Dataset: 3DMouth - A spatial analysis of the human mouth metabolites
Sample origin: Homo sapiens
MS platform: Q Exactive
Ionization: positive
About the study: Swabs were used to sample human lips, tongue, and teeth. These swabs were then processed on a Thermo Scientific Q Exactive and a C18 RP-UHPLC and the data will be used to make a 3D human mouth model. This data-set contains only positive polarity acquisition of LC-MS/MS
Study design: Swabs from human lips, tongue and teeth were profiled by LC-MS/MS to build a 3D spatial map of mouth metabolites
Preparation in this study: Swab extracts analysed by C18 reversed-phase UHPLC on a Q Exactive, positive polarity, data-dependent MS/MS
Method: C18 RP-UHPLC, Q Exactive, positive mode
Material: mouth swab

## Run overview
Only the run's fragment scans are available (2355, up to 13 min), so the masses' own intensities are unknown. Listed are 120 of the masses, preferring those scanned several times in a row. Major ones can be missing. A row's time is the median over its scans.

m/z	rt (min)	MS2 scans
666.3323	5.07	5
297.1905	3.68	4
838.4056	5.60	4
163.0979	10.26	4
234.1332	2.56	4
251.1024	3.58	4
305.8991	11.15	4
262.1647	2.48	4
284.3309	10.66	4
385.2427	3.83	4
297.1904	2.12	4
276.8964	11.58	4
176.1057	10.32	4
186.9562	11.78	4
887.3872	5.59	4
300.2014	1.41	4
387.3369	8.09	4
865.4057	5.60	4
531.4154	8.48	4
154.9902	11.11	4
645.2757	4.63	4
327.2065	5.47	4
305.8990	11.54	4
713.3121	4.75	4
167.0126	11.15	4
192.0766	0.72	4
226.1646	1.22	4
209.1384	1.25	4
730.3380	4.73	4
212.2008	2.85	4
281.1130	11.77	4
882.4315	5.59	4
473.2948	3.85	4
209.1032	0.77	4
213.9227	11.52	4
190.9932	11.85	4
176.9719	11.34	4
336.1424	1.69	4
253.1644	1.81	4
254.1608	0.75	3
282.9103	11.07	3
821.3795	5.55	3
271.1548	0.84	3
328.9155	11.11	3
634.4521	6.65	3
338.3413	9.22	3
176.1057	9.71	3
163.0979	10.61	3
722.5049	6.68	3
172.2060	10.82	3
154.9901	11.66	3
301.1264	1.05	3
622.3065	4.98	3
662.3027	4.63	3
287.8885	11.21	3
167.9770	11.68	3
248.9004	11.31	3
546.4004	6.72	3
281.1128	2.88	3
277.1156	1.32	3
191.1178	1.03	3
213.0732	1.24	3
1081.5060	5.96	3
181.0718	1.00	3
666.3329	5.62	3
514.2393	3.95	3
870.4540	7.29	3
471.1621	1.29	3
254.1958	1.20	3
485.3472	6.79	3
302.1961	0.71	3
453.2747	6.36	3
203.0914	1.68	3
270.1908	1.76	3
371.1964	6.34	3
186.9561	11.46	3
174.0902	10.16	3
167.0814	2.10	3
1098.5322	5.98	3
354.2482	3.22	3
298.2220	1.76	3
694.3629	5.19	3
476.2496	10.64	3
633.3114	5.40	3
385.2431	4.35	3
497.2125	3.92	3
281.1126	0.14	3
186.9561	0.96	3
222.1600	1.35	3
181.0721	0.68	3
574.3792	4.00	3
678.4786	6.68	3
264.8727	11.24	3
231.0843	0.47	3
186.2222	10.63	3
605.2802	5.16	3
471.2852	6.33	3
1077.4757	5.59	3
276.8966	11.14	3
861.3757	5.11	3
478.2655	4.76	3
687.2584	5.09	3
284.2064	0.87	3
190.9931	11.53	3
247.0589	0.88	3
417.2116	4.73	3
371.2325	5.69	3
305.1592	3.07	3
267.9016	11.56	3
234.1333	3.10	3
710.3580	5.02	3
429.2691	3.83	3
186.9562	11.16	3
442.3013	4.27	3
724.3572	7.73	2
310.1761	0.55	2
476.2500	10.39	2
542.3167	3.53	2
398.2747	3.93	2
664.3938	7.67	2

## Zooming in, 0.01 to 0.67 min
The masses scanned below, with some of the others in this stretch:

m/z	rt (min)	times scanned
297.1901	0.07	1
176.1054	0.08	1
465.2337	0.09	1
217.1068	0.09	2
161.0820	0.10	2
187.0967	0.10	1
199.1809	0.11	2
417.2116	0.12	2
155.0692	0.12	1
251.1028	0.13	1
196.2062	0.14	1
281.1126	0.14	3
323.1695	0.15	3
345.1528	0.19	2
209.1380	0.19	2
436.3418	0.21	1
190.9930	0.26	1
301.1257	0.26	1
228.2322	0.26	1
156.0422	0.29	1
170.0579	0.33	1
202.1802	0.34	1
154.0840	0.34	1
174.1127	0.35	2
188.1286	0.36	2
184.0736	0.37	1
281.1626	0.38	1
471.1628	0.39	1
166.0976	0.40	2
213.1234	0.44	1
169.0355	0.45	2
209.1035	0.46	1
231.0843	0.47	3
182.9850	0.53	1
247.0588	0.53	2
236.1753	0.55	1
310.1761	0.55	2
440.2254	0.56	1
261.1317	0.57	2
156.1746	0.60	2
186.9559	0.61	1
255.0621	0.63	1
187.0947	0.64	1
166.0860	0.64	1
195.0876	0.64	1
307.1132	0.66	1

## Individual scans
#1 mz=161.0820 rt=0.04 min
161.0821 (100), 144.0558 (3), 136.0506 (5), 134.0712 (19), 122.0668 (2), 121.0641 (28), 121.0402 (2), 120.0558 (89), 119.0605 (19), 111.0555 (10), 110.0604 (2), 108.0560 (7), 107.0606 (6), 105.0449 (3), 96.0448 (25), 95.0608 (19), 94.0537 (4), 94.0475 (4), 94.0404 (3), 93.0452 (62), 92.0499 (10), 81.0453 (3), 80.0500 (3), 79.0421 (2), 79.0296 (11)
Composition C8H9N4+; not identified further. Confidence 1.00.
Peak formulas, by exact mass:
79.0296 C4H3N2+ (C4H6N2 lost)
92.0499 C6H6N+ (C2H3N3 lost)
93.0452 C5H5N2+ (C3H4N2 lost)
95.0608 C5H7N2+ (C3H2N2 lost)
107.0606 C6H7N2+ (C2H2N2 lost)
108.0560 C5H6N3+ (C3H3N lost)
119.0605 C7H7N2+ (CH2N2 lost)
120.0558 C6H6N3+ (C2H3N lost)
134.0712 C7H8N3+ (HCN lost)
161.0821 precursor

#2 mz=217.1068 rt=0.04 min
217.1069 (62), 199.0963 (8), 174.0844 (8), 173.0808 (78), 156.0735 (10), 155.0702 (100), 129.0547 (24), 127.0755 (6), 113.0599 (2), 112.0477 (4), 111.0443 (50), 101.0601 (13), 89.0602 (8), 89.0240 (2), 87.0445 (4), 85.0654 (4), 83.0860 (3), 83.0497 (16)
Composition C10H17O5+; not identified further. Possibly formed in the source. Confidence 0.99.
Peak formulas, by exact mass:
83.0497 C5H7O+ (C5H10O4 lost)
89.0602 C4H9O2+ (C6H8O3 lost)
101.0601 C5H9O2+ (C5H8O3 lost)
111.0443 C6H7O2+ (C4H10O3 lost)
127.0755 C7H11O2+ (C3H6O3 lost)
129.0547 C6H9O3+ (C4H8O2 lost)
173.0808 C8H13O4+ (C2H4O lost)
199.0963 C10H15O4+ (H2O lost)
217.1069 precursor

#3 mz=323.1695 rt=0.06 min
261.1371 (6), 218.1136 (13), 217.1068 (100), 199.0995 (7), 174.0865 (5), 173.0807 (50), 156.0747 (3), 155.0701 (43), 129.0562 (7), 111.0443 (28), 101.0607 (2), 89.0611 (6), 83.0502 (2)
Composition C14H27O8+; not identified further. Confidence 0.98. Likely class: Fatty Acyls.
Peak formulas, by exact mass:
89.0611 C4H9O2+
111.0443 C6H7O2+
129.0562 C6H9O3+ (C8H18O5 lost)
173.0807 C8H13O4+ (C6H14O4 lost)
217.1068 C10H17O5+ (C4H10O3 lost)

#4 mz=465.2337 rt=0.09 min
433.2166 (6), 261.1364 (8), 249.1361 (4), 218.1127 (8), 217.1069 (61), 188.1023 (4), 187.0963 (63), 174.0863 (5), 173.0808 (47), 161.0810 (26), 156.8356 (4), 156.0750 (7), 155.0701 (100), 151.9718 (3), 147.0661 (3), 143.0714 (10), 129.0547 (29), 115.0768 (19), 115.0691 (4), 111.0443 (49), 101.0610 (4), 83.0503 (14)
Likely formula C21H36O11 ([M+H]+, ion C21H37O11+). Confidence 0.91. Likely class: Carboxylic acids and derivatives.
Peak formulas, by exact mass:
83.0503 C5H7O+
101.0610 C5H9O2+
111.0443 C6H7O2+
115.0768 C6H11O2+
129.0547 C6H9O3+
143.0714 C7H11O3+
161.0810 C7H13O4+
173.0808 C8H13O4+
187.0963 C9H15O4+
217.1069 C10H17O5+
249.1361 C11H21O6+
261.1364 C12H21O6+

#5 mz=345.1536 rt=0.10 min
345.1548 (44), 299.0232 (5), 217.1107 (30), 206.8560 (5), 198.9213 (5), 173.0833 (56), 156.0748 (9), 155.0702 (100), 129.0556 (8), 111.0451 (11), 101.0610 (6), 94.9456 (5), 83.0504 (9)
Composition C16H25O8+; not identified further. Confidence 0.99.
Peak formulas, by exact mass:
83.0504 C5H7O+
101.0610 C5H9O2+
111.0451 C6H7O2+
129.0556 C6H9O3+
173.0833 C8H13O4+ (C8H12O4 lost)
345.1548 precursor

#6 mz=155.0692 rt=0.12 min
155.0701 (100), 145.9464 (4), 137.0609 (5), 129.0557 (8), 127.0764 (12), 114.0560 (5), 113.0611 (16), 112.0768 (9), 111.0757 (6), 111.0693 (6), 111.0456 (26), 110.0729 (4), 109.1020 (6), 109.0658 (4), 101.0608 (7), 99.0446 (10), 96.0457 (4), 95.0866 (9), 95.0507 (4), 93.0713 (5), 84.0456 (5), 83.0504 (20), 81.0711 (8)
Composition C8H11O3+; not identified further. Possibly formed in the source. Confidence 0.98.
Peak formulas, by exact mass:
81.0711 C6H9+ (C2H2O3 lost)
83.0504 C5H7O+ (C3H4O2 lost)
93.0713 C7H9+ (CH2O3 lost)
95.0507 C6H7O+ (C2H4O2 lost)
99.0446 C5H7O2+ (C3H4O lost)
101.0608 C5H9O2+ (C3H2O lost)
109.0658 C7H9O+ (CH2O2 lost)
111.0456 C6H7O2+ (C2H4O lost)
113.0611 C6H9O2+ (C2H2O lost)
127.0764 C7H11O2+ (CO lost)
129.0557 C6H9O3+ (C2H2 lost)
137.0609 C8H9O2+ (H2O lost)

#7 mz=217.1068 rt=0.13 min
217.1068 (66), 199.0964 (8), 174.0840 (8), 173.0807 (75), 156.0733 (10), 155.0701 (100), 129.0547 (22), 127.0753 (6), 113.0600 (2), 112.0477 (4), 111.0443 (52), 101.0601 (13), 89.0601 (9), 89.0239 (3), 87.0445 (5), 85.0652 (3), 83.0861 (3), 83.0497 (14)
Composition C10H17O5+; not identified further. Possibly formed in the source. Confidence 0.99.
Peak formulas, by exact mass:
83.0497 C5H7O+ (C5H10O4 lost)
87.0445 C4H7O2+ (C6H10O3 lost)
89.0601 C4H9O2+ (C6H8O3 lost)
101.0601 C5H9O2+ (C5H8O3 lost)
111.0443 C6H7O2+ (C4H10O3 lost)
127.0753 C7H11O2+ (C3H6O3 lost)
129.0547 C6H9O3+ (C4H8O2 lost)
173.0807 C8H13O4+ (C2H4O lost)
199.0964 C10H15O4+ (H2O lost)
217.1068 precursor

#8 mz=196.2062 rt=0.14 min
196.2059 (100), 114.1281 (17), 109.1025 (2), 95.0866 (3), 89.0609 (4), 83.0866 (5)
Likely formula C13H25N ([M+H]+, ion C13H26N+). Confidence 0.94. Likely class: Organonitrogen compounds.
Peak formulas, by exact mass:
83.0866 C6H11+ (C7H15N lost)
95.0866 C7H11+ (C6H15N lost)
109.1025 C8H13+ (C5H13N lost)
114.1281 C7H16N+ (C6H10 lost)
196.2059 precursor
Possible structures for C13H25N [M+H]+ (probability):
N,N-Dicyclohexylmethylamine, CN(C1CCCCC1)C1CCCCC1: 0.38
CCC=CCCCNC1CCCCC1 (in silico): 0.07
other: 0.55

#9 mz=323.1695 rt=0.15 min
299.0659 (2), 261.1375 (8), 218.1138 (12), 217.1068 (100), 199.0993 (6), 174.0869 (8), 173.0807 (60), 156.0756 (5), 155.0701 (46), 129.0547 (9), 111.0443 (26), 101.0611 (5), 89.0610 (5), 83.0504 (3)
Composition C14H27O8+; not identified further. Confidence 0.98. Likely class: Fatty Acyls.
Peak formulas, by exact mass:
89.0610 C4H9O2+
101.0611 C5H9O2+
111.0443 C6H7O2+
129.0547 C6H9O3+ (C8H18O5 lost)
173.0807 C8H13O4+ (C6H14O4 lost)
217.1068 C10H17O5+ (C4H10O3 lost)

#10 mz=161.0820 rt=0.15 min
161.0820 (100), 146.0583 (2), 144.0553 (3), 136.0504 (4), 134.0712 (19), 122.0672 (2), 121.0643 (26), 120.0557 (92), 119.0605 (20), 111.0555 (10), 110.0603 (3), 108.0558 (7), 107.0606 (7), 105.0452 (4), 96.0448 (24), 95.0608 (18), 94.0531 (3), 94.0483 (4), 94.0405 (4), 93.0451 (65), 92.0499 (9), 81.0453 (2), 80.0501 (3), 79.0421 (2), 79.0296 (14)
Composition C8H9N4+; not identified further. Confidence 1.00.
Peak formulas, by exact mass:
79.0296 C4H3N2+ (C4H6N2 lost)
92.0499 C6H6N+ (C2H3N3 lost)
93.0451 C5H5N2+ (C3H4N2 lost)
94.0405 C4H4N3+ (C4H5N lost)
95.0608 C5H7N2+ (C3H2N2 lost)
105.0452 C6H5N2+ (C2H4N2 lost)
107.0606 C6H7N2+ (C2H2N2 lost)
108.0558 C5H6N3+ (C3H3N lost)
119.0605 C7H7N2+ (CH2N2 lost)
120.0557 C6H6N3+ (C2H3N lost)
134.0712 C7H8N3+ (HCN lost)
161.0820 precursor

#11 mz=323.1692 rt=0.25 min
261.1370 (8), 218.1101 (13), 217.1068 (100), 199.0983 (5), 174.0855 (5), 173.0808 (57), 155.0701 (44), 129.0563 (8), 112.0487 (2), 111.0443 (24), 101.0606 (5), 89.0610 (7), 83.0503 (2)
Composition C14H27O8+; not identified further. Confidence 0.98. Likely class: Fatty Acyls.
Peak formulas, by exact mass:
89.0610 C4H9O2+
101.0606 C5H9O2+
111.0443 C6H7O2+
129.0563 C6H9O3+ (C8H18O5 lost)
173.0808 C8H13O4+ (C6H14O4 lost)
217.1068 C10H17O5+ (C4H10O3 lost)

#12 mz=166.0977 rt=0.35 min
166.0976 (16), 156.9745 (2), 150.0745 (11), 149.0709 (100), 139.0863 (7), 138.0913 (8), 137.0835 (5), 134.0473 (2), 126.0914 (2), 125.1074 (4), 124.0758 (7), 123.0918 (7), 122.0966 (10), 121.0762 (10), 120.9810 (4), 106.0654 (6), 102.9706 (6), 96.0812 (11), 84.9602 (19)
Likely formula C8H11N3O ([M+H]+, ion C8H12N3O+). Confidence 0.97.
Peak formulas, by exact mass:
96.0812 C6H10N+ (C2H2N2O lost)
106.0654 C7H8N+ (CH4N2O lost)
121.0762 C7H9N2+ (CH3NO lost)
123.0918 C7H11N2+ (HNCO lost)
124.0758 C7H10NO+ (CH2N2 lost)
139.0863 C7H11N2O+ (HCN lost)
149.0709 C8H9N2O+ (NH3 lost)
166.0976 precursor
Possible structures for C8H11N3O [M+H]+ (probability):
(3-amino-4-methylphenyl)urea, Cc1ccc(NC(N)=O)cc1N: 0.17
(5-amino-2-methylphenyl)urea, Cc1ccc(N)cc1NC(N)=O: 0.03
other: 0.80

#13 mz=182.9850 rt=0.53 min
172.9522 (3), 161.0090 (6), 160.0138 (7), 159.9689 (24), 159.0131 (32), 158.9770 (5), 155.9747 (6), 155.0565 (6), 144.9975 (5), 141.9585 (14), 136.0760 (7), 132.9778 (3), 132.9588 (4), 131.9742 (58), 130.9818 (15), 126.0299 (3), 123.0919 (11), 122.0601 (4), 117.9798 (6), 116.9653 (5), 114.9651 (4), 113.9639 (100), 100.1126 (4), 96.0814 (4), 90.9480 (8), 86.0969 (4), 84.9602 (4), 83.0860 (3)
Reads as inorganic or metal-containing ion. Confidence 0.80.

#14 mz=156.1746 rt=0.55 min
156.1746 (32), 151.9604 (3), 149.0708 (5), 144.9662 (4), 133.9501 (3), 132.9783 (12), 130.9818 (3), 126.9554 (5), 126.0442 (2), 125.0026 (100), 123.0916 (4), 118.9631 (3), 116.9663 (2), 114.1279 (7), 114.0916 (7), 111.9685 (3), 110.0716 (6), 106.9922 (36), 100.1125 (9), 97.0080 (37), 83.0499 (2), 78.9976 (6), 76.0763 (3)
Composition C10H22N+; not identified further. Some main peaks are unassigned, so the spectrum may be mixed.

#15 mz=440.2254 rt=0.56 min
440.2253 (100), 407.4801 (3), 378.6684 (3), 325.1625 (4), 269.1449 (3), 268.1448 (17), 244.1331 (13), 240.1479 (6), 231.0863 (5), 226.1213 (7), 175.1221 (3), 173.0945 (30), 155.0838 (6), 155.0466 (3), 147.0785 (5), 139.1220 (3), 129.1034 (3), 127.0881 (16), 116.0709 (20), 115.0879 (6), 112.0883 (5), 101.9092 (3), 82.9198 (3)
Likely formula C18H29N7O6 ([M+H]+, ion C18H30N7O6+). Confidence 0.90. Likely class: Polypeptides.
Peak formulas, by exact mass:
115.0879 C5H11N2O+
116.0709 C5H10NO2+
127.0881 C6H11N2O+
129.1034 C6H13N2O+
139.1220 C8H15N2+
147.0785 C5H11N2O3+
155.0466 C6H7N2O3+
175.1221 C11H15N2+
268.1448 C16H18N3O+
269.1449 C8H21N4O6+ (C10H9N3 lost)
440.2253 precursor
Possible structures for C18H29N7O6 [M+H]+ (probability):
N=C(N)NCCCC(NC(=O)C1CCC(=O)N1)C(=O)NCC(=O)N1CCCC1C(=O)O (in silico): 0.18
other: 0.82

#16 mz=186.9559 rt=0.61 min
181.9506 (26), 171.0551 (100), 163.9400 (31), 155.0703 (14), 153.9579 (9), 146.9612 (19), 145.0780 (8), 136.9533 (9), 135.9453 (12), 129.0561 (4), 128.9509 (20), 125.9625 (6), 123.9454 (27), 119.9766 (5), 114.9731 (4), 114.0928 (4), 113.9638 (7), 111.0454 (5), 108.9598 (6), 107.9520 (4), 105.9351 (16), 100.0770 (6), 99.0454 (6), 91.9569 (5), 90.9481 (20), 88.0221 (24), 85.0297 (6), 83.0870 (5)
Reads as inorganic or metal-containing ion. Confidence 0.80.

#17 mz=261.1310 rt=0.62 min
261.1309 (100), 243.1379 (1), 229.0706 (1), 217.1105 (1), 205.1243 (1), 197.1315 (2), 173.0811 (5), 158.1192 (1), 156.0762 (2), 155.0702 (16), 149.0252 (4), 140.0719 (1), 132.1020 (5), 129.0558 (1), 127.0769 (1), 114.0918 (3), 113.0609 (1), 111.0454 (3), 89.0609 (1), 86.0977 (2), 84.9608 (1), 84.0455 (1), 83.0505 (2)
Tentatively pentaethylene glycol, OCCOCCOCCOCCOCCO or a related isomer (C10H22O6, [M+Na]+). This ion alone may not settle the call. Confidence 0.53.
Peak formulas, by exact mass:
83.0505 C5H7O+
111.0454 C6H7O2+
127.0769 C7H11O2+
129.0558 C6H9O3+
173.0811 C8H13O4+
261.1309 precursor

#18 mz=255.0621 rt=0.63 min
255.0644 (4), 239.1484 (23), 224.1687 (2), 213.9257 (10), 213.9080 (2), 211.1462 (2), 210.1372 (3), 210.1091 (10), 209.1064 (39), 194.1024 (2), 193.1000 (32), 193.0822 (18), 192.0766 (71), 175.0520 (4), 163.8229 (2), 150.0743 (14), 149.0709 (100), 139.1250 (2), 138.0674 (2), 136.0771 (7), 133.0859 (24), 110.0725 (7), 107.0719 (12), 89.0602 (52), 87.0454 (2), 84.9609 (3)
Best ion formula, uncertain: C10H16KO5+. This ion alone may not settle the call. Some main peaks are unassigned, so the spectrum may be mixed.

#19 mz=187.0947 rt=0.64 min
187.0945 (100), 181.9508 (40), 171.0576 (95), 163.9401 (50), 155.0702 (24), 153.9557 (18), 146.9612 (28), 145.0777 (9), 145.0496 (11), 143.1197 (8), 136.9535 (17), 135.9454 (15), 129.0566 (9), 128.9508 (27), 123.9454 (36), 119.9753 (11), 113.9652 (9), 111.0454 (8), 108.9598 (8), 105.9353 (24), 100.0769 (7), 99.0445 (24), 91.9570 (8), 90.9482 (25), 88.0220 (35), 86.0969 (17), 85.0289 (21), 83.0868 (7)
Reads as inorganic or metal-containing ion. A better scan would help confirm this. Confidence 0.78.

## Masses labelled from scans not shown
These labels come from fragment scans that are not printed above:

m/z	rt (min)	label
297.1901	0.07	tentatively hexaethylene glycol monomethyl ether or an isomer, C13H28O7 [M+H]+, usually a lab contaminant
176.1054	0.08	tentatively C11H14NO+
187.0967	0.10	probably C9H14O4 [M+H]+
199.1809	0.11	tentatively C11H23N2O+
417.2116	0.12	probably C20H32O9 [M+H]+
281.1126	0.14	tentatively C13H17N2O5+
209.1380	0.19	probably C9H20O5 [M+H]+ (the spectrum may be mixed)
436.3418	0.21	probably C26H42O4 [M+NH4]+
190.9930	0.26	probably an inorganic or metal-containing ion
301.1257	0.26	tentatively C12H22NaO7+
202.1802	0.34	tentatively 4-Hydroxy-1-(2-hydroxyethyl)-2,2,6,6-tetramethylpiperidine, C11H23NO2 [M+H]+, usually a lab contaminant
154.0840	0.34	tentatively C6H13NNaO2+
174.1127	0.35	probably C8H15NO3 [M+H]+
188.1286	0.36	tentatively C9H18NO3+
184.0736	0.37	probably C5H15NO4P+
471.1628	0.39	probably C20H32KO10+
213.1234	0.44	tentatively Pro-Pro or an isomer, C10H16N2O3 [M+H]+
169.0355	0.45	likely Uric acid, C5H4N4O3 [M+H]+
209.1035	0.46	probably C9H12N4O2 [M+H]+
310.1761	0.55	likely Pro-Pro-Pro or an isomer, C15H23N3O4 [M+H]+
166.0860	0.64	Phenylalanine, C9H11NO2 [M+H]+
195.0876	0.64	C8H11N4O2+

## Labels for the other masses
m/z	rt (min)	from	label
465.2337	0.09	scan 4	probably C21H36O11 [M+H]+
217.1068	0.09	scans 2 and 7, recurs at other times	C10H17O5+ (perhaps background, or a peak's tail)
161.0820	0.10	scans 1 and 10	C8H9N4+
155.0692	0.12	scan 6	C8H11O3+
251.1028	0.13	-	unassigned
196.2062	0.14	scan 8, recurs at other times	probably C13H25N [M+H]+ (perhaps background, or a peak's tail)
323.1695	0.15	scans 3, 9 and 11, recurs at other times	C14H27O8+ (perhaps background, or a peak's tail)
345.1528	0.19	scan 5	C16H25O8+
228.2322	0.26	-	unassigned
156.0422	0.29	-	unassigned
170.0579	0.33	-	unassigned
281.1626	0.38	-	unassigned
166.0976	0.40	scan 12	probably C8H11N3O [M+H]+
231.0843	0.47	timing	probably [M+Na]+ of the molecule that gives 209.1035 (C9H12N4O2)
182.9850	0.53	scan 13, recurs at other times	probably an inorganic or metal-containing ion (perhaps background, or a peak's tail)
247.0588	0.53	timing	probably [M+K]+ of the molecule that gives 209.1035 (C9H12N4O2)
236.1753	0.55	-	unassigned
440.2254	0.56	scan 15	probably C18H29N7O6 [M+H]+
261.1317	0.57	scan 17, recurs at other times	tentatively pentaethylene glycol or an isomer, C10H22O6 [M+Na]+, usually a lab contaminant (perhaps background, or a peak's tail)
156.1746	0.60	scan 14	probably C10H22N+ (the spectrum may be mixed)
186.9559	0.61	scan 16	probably an inorganic or metal-containing ion
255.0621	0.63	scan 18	tentatively C10H16KO5+ (the spectrum may be mixed)
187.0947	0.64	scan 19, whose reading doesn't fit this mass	unassigned
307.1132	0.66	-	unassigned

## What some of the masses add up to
- At 0.46 min, 3 masses probably come from one molecule, C9H12N4O2: 209.1035 [M+H]+, 231.0843 [M+Na]+ and 247.0588 [M+K]+.